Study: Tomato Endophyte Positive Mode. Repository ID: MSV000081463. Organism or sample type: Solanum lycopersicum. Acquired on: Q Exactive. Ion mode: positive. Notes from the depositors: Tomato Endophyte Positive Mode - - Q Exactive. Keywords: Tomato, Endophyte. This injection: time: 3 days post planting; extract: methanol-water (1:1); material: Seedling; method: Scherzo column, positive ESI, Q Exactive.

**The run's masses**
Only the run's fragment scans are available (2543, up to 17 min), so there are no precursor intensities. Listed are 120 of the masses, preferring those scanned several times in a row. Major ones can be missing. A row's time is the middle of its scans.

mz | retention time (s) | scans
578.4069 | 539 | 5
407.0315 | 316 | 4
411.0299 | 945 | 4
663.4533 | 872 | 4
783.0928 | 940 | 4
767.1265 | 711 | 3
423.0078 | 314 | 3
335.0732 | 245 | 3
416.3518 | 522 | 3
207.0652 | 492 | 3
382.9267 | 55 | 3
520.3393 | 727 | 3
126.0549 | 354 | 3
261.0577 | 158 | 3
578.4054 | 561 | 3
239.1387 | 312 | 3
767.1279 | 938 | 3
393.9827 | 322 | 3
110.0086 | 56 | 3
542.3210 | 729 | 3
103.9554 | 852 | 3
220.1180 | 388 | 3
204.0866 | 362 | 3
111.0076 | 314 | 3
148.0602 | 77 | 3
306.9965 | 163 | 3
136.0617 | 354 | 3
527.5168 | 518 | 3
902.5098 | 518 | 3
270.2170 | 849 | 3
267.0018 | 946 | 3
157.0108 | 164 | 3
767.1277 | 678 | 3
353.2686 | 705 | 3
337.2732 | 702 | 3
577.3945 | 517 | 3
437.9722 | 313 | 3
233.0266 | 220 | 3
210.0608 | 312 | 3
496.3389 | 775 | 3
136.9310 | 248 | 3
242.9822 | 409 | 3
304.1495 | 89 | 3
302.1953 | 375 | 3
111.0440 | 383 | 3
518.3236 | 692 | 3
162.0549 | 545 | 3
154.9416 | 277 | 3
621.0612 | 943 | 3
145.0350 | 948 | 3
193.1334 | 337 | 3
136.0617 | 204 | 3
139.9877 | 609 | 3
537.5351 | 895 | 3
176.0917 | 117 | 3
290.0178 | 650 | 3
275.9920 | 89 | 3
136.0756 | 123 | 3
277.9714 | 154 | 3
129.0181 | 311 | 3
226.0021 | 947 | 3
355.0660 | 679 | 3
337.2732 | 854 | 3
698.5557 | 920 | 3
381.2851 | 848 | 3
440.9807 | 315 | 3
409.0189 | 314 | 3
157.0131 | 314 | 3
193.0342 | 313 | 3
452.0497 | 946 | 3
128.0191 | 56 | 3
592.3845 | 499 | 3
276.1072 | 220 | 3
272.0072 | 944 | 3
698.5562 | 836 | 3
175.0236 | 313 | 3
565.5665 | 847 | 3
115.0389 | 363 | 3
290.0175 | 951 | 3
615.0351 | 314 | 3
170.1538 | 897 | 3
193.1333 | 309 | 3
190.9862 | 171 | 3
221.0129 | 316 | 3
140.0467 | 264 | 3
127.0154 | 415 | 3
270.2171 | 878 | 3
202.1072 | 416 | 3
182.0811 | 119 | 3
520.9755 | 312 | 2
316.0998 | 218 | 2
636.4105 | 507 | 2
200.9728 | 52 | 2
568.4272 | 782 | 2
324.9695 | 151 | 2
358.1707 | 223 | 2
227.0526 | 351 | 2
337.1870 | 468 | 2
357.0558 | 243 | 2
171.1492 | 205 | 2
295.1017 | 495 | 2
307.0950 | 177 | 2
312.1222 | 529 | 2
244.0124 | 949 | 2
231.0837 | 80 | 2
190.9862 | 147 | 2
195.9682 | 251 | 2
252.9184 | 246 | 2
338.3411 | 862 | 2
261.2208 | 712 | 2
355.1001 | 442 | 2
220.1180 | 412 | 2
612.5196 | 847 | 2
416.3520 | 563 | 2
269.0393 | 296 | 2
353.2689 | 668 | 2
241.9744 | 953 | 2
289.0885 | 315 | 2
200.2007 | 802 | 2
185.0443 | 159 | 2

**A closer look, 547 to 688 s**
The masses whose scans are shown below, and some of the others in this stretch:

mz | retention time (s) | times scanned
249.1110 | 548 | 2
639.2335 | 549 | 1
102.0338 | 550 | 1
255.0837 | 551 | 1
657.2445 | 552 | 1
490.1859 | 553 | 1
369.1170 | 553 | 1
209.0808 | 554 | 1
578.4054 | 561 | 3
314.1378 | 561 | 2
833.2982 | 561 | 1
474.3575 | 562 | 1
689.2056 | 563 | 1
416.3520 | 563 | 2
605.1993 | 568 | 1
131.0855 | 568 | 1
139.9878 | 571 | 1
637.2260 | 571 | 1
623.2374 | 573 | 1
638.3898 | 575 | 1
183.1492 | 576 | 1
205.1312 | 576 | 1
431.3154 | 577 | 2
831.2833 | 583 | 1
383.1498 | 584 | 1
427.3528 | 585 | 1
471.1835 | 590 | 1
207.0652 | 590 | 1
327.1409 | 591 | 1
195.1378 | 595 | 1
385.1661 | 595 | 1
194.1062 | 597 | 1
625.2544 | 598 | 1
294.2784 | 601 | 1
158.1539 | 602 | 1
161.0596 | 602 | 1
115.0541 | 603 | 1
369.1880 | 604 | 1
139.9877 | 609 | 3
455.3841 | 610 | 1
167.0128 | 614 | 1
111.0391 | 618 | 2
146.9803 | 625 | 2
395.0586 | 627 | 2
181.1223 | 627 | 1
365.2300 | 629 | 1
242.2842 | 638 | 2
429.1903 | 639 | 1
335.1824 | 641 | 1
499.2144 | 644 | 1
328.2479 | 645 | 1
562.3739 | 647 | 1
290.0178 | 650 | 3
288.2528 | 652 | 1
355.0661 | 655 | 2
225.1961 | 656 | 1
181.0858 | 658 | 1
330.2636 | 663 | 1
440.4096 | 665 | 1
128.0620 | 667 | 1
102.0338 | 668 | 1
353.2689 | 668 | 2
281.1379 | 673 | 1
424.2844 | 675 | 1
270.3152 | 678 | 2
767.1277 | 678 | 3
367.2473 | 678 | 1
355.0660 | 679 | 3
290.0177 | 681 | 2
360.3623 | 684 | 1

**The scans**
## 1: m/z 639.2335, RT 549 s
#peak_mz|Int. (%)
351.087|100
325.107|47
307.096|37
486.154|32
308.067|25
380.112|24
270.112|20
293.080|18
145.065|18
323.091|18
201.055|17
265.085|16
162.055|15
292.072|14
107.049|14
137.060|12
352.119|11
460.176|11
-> Ion C36H35N2O9+, likely [M+H]+ of C36H34N2O9; structure open.
Peak assignments:
107.049 C7H7O+
137.060 C8H9O2+
145.065 C10H9O+
162.055 C9H8NO2+
201.055 C12H9O3+
265.085 C17H13O3+
270.112 C16H16NO3+
292.072 C18H12O4+•
293.080 C18H13O4+
307.096 C19H15O4+
308.067 C18H12O5+•
323.091 C19H15O5+
325.107 C19H17O5+
351.087 C20H15O6+
352.119 C20H18NO5+
380.112 C21H18NO6+
460.176 C27H26NO6+
486.154 C28H24NO7+
Ranked candidates for C36H34N2O9 [M+H]+:
COc1cc(C2Oc3c(OC)cc(C=CC(=O)NC=Cc4ccc(O)cc4)cc3C2C(=O)NCC(O)c2ccc(O)cc2)ccc1O (in silico): 0.15
not listed: 0.85

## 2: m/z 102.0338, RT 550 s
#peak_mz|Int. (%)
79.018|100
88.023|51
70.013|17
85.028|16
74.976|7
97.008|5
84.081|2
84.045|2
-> Unassigned.

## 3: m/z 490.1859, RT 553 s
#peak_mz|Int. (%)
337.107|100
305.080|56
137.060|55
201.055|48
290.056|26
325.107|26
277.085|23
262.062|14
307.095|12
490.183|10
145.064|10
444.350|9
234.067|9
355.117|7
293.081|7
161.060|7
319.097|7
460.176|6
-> Ion formula probably C28H28NO7+. Class: 2-arylbenzofuran flavonoids.
Peak assignments:
137.060 C8H9O2+
145.064 C10H9O+
161.060 C10H9O2+
201.055 C12H9O3+
262.062 C17H10O3+•
277.085 C18H13O3+
290.056 C18H10O4+•
293.081 C18H13O4+
305.080 C19H13O4+
307.095 C19H15O4+
319.097 C20H15O4+
325.107 C19H17O5+
337.107 C20H17O5+
355.117 C20H19O6+
460.176 C27H26NO6+ (CH2O lost)
490.183 C28H28NO7+ (precursor)

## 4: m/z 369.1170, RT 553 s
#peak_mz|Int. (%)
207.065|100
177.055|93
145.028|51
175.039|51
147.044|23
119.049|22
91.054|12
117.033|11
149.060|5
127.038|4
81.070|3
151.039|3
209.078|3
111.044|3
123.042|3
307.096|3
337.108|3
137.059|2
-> [M+H]+ of C17H20O9; probably 4-Feruloylquinic acid, COc1cc(C=CC(=O)OC2C(O)CC(O)(C(=O)O)CC2O)ccc1O or a near isomer.
Peak assignments:
91.054 C7H7+
117.033 C8H5O+
119.049 C8H7O+
127.038 C6H7O3+
145.028 C9H5O2+
147.044 C9H7O2+
149.060 C9H9O2+
175.039 C10H7O3+
177.055 C10H9O3+
207.065 C11H11O4+
Ranked candidates for C17H20O9 [M+H]+:
4-Feruloylquinic acid, COc1cc(C=CC(=O)OC2C(O)CC(O)(C(=O)O)CC2O)ccc1O: 0.17
3-O-Feruloylquinic acid, COc1cc(C=CC(=O)OC2CC(O)(C(=O)O)CC(O)C2O)ccc1O: 0.13
Methyl chlorogenate, COC(=O)C1(O)CC(O)C(O)C(OC(=O)C=Cc2ccc(O)c(O)c2)C1: 0.09
COc1cc(C=CC(=O)OC2CC(O)(OC=O)CC(O)C2O)ccc1O: 0.04
not listed: 0.57

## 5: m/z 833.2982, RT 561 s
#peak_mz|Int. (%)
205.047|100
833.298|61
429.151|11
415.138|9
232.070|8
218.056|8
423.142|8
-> Ion C42H50NaO16+, likely [M+Na]+ of C42H50O16; structure open.
Peak assignments:
205.047 C9H10NaO4+
415.138 C22H23O8+
429.151 C21H26NaO8+
833.298 C42H50NaO16+ (precursor)
Ranked candidates for C42H50O16 [M+Na]+:
COc1cc(C(O)C(CO)Oc2c(OC)cc(C(O)C(CO)Oc3c(OC)cc(C4Oc5c(OC)cc(C=CCO)cc5C4CO)cc3OC)cc2OC)ccc1O: 0.50
COc1cc(C(O)C(CO)Oc2c(OC)cc(C3OCC4C(c5cc(OC)c(OC(CO)C(O)c6ccc(O)c(OC)c6)c(OC)c5)OCC34)cc2OC)ccc1O: 0.05
Phyllostadimer A, COc1cc(C(O)C2COC(c3cc(OC)c(O)c(OC)c3)C(C3COC(C(O)c4ccc(O)c(OC)c4)COC3c3cc(OC)c(O)c(OC)c3)CO2)ccc1O: 0.04
COc1cc(C(O)C(CO)Oc2c(OC)cc(C3OCC4C(c5cc(OC)c(OC(CO)C(O)c6cccc(O)c6OC)c(OC)c5)OCC34)cc2OC)ccc1O: 0.04
not listed: 0.37

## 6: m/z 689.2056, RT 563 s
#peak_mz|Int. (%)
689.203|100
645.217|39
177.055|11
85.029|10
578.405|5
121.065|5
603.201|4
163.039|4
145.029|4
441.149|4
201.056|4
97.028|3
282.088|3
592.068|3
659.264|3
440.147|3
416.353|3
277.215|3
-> Ion formula probably C31H38NaO16+.
Peak assignments:
85.029 C4H5O2+
97.028 C5H5O2+
121.065 C8H9O+
145.029 C9H5O2+
163.039 C9H7O3+
177.055 C10H9O3+
277.215 C16H30NaO2+
645.217 C30H38NaO14+ (CO2 lost)
689.203 C31H38NaO16+ (precursor)

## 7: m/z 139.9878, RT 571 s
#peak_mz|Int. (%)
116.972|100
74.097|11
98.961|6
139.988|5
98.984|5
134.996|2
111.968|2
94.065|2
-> Likely inorganic or metal-containing ion.

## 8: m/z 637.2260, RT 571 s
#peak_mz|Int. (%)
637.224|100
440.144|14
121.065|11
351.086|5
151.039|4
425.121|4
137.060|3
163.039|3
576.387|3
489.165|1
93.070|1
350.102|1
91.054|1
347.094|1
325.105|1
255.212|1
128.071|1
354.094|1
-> Fragments with one fitting formula: 128.071 C6H10NO2+, 121.065 C8H9O+, 93.070 C7H9+, 91.054 C7H7+.

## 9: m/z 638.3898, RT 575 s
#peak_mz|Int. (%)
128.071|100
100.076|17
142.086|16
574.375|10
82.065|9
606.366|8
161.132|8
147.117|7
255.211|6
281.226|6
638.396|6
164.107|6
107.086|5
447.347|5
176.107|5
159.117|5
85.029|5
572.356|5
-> Tentative formulas, best first: C34H56NO10+ 0.71. Under C34H56NO10+: fragment formulas: 574.375 C33H52NO7+, 447.347 C28H47O4+, 281.226 C21H29+, 255.211 C19H27+, 176.107 C11H14NO+, 164.107 C10H14NO+, 161.132 C12H17+, 159.117 C12H15+, 147.117 C11H15+, 107.086 C8H11+, 85.029 C4H5O2+.

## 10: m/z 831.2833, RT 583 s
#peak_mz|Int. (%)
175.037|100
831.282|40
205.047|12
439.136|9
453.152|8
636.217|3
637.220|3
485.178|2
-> Ion C42H48NaO16+, likely [M+Na]+ of C42H48O16; structure open.
Peak assignments:
175.037 C8H8NaO3+
205.047 C9H10NaO4+
439.136 C22H24NaO8+
453.152 C23H26NaO8+
831.282 C42H48NaO16+ (precursor)
Ranked candidates for C42H48O16 [M+Na]+:
COc1cc(C(=O)C(CO)Oc2c(OC)cc(C3OCC4C(c5cc(OC)c(OC(CO)C(O)c6ccc(O)c(OC)c6)c(OC)c5)OCC34)cc2OC)ccc1O (in silico): 0.07
COc1cc(C(=O)C(CO)Oc2ccc(C(O)C(CO)Oc3c(OC)cc(C4OCC5C(c6cc(OC)c(O)c(OC)c6)OCC45)cc3OC)cc2OC)ccc1O (in silico): 0.03
COc1cc(C(=O)C(CO)Oc2c(OC)cc(C3OCC4C(c5cc(OC)c(OC(CO)C(O)c6cccc(O)c6OC)c(OC)c5)OCC34)cc2OC)ccc1O (in silico): 0.03
not listed: 0.87

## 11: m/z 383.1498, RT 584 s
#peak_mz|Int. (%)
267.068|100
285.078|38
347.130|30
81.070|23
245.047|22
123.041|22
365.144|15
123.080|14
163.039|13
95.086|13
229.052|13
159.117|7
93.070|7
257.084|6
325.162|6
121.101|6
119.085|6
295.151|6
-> Fragments with one fitting formula: 159.117 C12H15+, 123.080 C8H11O+, 121.101 C9H13+, 119.085 C9H11+, 95.086 C7H11+, 93.070 C7H9+, 81.070 C6H9+.

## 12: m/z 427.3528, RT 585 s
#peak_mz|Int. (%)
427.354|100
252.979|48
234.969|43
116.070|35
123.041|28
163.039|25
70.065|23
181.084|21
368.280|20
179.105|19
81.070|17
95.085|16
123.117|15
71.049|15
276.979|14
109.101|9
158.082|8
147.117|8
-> Mass differences fit C3H9N to 368.280. Fragments with one fitting formula: 158.082 C7H12NO3+, 147.117 C11H15+, 123.117 C9H15+, 116.070 C5H10NO2+, 109.101 C8H13+, 95.085 C7H11+, 81.070 C6H9+, 71.049 C4H7O+, 70.065 C4H8N+. Often a marker: 70.065 (proline immonium); isomers are possible.

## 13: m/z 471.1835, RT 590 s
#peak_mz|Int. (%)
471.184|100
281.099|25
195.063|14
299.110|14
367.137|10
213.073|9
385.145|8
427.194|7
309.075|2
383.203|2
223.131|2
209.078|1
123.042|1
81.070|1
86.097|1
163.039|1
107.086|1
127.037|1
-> Ion C20H32NaO11+, likely [M+Na]+ of C20H32O11; structure open.
Peak assignments:
81.070 C6H9+
123.042 C5H8NaO2+
195.063 C8H12NaO4+
209.078 C9H14NaO4+
213.073 C8H14NaO5+
223.131 C11H20NaO3+
281.099 C12H18NaO6+
299.110 C12H20NaO7+
367.137 C16H24NaO8+
383.203 C18H32NaO7+ (C2O4 lost)
385.145 C16H26NaO9+ (C4H6O2 lost)
427.194 C19H32NaO9+ (CO2 lost)
471.184 C20H32NaO11+ (precursor)
Ranked candidates for C20H32O11 [M+Na]+:
CC(O)CC(=O)OC(C)CC(=O)OC(C)CC(=O)OC(C)CC(=O)OC(C)CC(=O)O: 0.48
not listed: 0.52

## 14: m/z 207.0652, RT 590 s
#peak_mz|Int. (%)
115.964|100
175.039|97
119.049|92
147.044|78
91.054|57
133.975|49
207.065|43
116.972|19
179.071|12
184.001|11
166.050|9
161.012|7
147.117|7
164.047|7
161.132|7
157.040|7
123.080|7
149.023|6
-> The ion is C11H11O4+. Class: Cinnamic acids and derivatives.
Peak assignments:
91.054 C7H7+
119.049 C8H7O+ (C3H4O3 lost)
123.080 C8H11O+ (C3O3 lost)
147.044 C9H7O2+ (C2H4O2 lost)
149.023 C8H5O3+ (C3H6O lost)
175.039 C10H7O3+ (CH4O lost)
179.071 C10H11O3+ (CO lost)
207.065 C11H11O4+ (precursor)

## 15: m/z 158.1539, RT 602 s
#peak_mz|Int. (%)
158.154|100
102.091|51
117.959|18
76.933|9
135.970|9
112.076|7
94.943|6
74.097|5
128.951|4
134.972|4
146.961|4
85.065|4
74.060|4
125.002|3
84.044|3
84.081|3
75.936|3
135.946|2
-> Ion C9H20NO+, likely [M+H]+ of C9H19NO; structure open.
Peak assignments:
74.060 C3H8NO+ (C6H12 lost)
74.097 C4H12N+ (C5H8O lost)
84.081 C5H10N+ (C4H10O lost)
85.065 C5H9O+ (C4H11N lost)
102.091 C5H12NO+ (C4H8 lost)
158.154 C9H20NO+ (precursor)

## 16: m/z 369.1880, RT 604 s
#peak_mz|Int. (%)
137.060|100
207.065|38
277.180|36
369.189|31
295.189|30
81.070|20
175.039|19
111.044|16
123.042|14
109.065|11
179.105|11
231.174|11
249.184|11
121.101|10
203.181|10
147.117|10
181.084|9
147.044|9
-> Ion C17H30NaO7+, likely [M+Na]+ of C17H30O7; structure open. This scan alone may not settle the call.
Peak assignments:
81.070 C6H9+
109.065 C7H9O+
111.044 C6H7O2+
121.101 C9H13+
123.042 C5H8NaO2+
137.060 C8H9O2+
147.044 C9H7O2+
147.117 C11H15+
175.039 C10H7O3+
179.105 C9H16NaO2+
181.084 C8H14NaO3+
231.174 C16H23O+
249.184 C16H25O2+
277.180 C17H25O3+
295.189 C17H27O4+
369.189 C17H30NaO7+ (precursor)

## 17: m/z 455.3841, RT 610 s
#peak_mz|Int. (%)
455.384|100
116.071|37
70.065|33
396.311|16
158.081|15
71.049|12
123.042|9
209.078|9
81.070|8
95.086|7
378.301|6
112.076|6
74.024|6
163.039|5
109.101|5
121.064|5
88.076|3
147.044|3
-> Ion formula probably C26H51N2O4+. Class: Carboxylic acids and derivatives.
Peak assignments:
70.065 C4H8N+
71.049 C4H7O+
74.024 C2H4NO2+
81.070 C6H9+
88.076 C4H10NO+
95.086 C7H11+
109.101 C8H13+
112.076 C6H10NO+
116.071 C5H10NO2+
147.044 C9H7O2+
158.081 C7H12NO3+
163.039 C9H7O3+
378.301 C23H40NO3+
396.311 C23H42NO4+ (C3H9N lost)
455.384 C26H51N2O4+ (precursor)

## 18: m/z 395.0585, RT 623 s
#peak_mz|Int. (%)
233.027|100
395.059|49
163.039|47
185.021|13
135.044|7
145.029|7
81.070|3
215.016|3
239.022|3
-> [M+Na]+ of C15H16O11; best candidate, uncertain: 2-O-caffeoylglucaric acid, O=C(C=Cc1ccc(O)c(O)c1)OC(C(=O)O)C(O)C(O)C(O)C(=O)O.
Peak assignments:
135.044 C8H7O2+
145.029 C9H5O2+
163.039 C9H7O3+
185.021 C9H6NaO3+
233.027 C6H10NaO8+
395.059 C15H16NaO11+ (precursor)
Ranked candidates for C15H16O11 [M+Na]+:
2-O-caffeoylglucaric acid, O=C(C=Cc1ccc(O)c(O)c1)OC(C(=O)O)C(O)C(O)C(O)C(=O)O: 0.60
O=C(C=Cc1ccc(O)c(O)c1)OC(=O)C(O)C(O)C(O)C(O)C(=O)O: 0.04
not listed: 0.36

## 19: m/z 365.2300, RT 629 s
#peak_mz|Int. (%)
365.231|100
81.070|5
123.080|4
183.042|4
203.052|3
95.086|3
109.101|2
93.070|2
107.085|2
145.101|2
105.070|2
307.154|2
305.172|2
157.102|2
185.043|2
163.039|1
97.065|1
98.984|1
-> Ion C19H34NaO5+, likely [M+Na]+ of C19H34O5; structure open. This ion alone may not settle the call.
Peak assignments:
81.070 C6H9+
93.070 C7H9+
95.086 C7H11+
97.065 C6H9O+
105.070 C8H9+
107.085 C8H11+
109.101 C8H13+
123.080 C8H11O+
145.101 C11H13+
157.102 C12H13+
185.043 C6H10NaO5+
305.172 C16H26NaO4+ (C3H8O lost)
365.231 C19H34NaO5+ (precursor)

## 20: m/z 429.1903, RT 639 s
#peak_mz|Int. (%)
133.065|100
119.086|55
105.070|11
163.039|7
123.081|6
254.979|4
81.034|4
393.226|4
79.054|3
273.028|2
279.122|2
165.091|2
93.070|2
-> Ion formula probably C24H29O7+.
Peak assignments:
105.070 C8H9+
119.086 C9H11+
123.081 C8H11O+
133.065 C9H9O+
163.039 C9H7O3+

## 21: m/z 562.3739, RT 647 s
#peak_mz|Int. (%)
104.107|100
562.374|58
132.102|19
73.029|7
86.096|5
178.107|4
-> Ion formula probably C32H52NO7+.
Peak assignments:
73.029 C3H5O2+
86.096 C5H12N+
104.107 C5H14NO+
132.102 C6H14NO2+
178.107 C7H16NO4+
562.374 C32H52NO7+ (precursor)

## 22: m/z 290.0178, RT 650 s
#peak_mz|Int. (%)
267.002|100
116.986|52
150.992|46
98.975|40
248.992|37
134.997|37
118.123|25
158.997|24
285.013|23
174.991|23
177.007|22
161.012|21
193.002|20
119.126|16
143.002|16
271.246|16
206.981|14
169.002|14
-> Likely metal adduct ion.

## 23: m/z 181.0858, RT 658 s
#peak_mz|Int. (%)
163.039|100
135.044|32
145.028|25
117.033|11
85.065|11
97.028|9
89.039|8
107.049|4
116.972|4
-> The ion is C10H13O3+. Much of the strong signal is not assigned to this ion.

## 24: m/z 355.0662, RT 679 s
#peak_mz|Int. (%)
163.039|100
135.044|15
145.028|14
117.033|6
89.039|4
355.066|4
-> Ion C15H15O10+, likely [M+H]+ of C15H14O10; structure open.
Peak assignments:
89.039 C7H5+
117.033 C8H5O+
135.044 C8H7O2+
145.028 C9H5O2+
163.039 C9H7O3+
355.066 C15H15O10+ (precursor)
Ranked candidates:
O=C(C=Cc1ccc(O)c(O)c1)OC1C(O)C(=O)OC1C(O)C(=O)O as [M+H]+: 0.08
2-O-caffeoylglucaric acid, O=C(C=Cc1ccc(O)c(O)c1)OC(C(=O)O)C(O)C(O)C(O)C(=O)O as [M+H-H2O]+: 0.06
2-caffeoylisocitric acid, O=C(O)CC(C(=O)O)C(OC(=O)C=Cc1ccc(O)c(O)c1)C(=O)O as [M+H]+: 0.05
O=C(O)CC(CC(=O)O)(OC(=O)C=Cc1ccc(O)c(O)c1)C(=O)O as [M+H]+: 0.04
not listed: 0.77

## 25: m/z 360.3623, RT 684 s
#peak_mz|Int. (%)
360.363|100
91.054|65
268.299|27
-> Cetalkonium, CCCCCCCCCCCCCCCC[N+](C)(C)Cc1ccccc1 or a close isomer (C25H46N, [M]+). Class: Benzene and substituted derivatives.
Peak assignments:
91.054 C7H7+
268.299 C18H38N+ (C7H8 lost)
360.363 C25H46N+ (precursor)

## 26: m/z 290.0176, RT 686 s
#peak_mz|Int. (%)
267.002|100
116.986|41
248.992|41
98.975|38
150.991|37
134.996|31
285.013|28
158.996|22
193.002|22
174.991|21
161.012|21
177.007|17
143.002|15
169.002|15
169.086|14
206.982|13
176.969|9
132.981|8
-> Likely metal adduct ion.

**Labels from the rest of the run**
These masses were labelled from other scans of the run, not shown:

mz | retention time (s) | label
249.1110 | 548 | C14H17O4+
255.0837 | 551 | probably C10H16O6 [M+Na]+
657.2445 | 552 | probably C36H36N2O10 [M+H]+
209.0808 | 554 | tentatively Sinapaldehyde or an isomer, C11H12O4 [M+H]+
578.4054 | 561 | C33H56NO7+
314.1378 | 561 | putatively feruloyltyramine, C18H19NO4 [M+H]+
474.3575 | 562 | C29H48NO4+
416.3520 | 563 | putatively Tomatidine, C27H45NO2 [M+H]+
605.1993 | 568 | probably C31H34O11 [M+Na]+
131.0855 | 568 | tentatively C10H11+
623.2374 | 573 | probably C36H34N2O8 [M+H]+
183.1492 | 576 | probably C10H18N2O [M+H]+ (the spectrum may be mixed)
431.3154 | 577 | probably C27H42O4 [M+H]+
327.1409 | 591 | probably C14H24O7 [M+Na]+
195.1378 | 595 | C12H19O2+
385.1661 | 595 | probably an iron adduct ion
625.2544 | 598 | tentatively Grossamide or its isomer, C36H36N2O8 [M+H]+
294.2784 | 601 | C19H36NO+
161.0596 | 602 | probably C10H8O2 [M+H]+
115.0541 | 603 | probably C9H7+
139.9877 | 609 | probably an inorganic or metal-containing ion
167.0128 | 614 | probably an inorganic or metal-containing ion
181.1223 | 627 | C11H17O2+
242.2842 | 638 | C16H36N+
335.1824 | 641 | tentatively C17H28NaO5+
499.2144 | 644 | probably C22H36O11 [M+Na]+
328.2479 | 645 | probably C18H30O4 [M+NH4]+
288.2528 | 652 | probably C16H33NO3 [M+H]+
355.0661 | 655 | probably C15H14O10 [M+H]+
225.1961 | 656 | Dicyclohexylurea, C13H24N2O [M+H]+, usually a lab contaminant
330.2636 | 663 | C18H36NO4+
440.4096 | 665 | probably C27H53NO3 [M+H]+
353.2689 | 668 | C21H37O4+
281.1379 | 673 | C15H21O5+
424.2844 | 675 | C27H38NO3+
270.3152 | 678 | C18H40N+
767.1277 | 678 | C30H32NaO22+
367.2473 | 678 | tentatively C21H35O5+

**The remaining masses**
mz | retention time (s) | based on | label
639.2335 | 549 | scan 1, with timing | probably [M+H-H2O]+ of the molecule that gives 657.2445 (C36H36N2O10)
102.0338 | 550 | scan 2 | unknown
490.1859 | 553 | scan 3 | tentatively C28H28NO7+
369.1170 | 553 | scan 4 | likely 4-Feruloylquinic acid or an isomer, C17H20O9 [M+H]+
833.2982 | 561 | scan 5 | probably C42H50O16 [M+Na]+
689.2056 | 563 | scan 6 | tentatively C31H38NaO16+
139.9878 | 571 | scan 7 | probably an inorganic or metal-containing ion
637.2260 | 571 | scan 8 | unknown
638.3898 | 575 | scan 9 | unknown
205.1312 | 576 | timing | probably [M+Na]+ of the molecule that gives 183.1492 (C10H18N2O)
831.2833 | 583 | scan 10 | probably C42H48O16 [M+Na]+
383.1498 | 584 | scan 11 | unknown
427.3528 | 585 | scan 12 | unknown
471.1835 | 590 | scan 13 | probably C20H32O11 [M+Na]+
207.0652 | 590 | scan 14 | C11H11O4+
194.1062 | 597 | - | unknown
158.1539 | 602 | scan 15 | probably C9H19NO [M+H]+
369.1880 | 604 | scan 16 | probably C17H30O7 [M+Na]+
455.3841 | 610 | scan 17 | tentatively C26H51N2O4+
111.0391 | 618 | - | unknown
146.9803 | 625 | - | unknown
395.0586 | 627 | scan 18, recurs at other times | tentatively 2-O-caffeoylglucaric acid, C15H16O11 [M+Na]+ (perhaps background, or a peak's tail)
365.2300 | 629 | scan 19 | probably C19H34O5 [M+Na]+
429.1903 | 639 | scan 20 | tentatively C24H29O7+
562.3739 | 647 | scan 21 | tentatively C32H52NO7+
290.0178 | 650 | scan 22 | probably a metal adduct ion
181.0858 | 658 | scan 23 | probably C10H13O3+ (the spectrum may be mixed)
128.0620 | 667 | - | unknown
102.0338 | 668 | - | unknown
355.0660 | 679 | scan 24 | probably C15H14O10 [M+H]+
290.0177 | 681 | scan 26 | probably a metal adduct ion
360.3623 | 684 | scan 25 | Cetalkonium or an isomer, C25H46N [M]+, usually a lab contaminant

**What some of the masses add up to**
- At 552 s, 2 masses probably come from one molecule, C36H36N2O10: 657.2445 [M+H]+ and 639.2335 [M+H-H2O]+.
- At 576 s, 2 masses probably come from one molecule, C10H18N2O: 183.1492 [M+H]+ and 205.1312 [M+Na]+.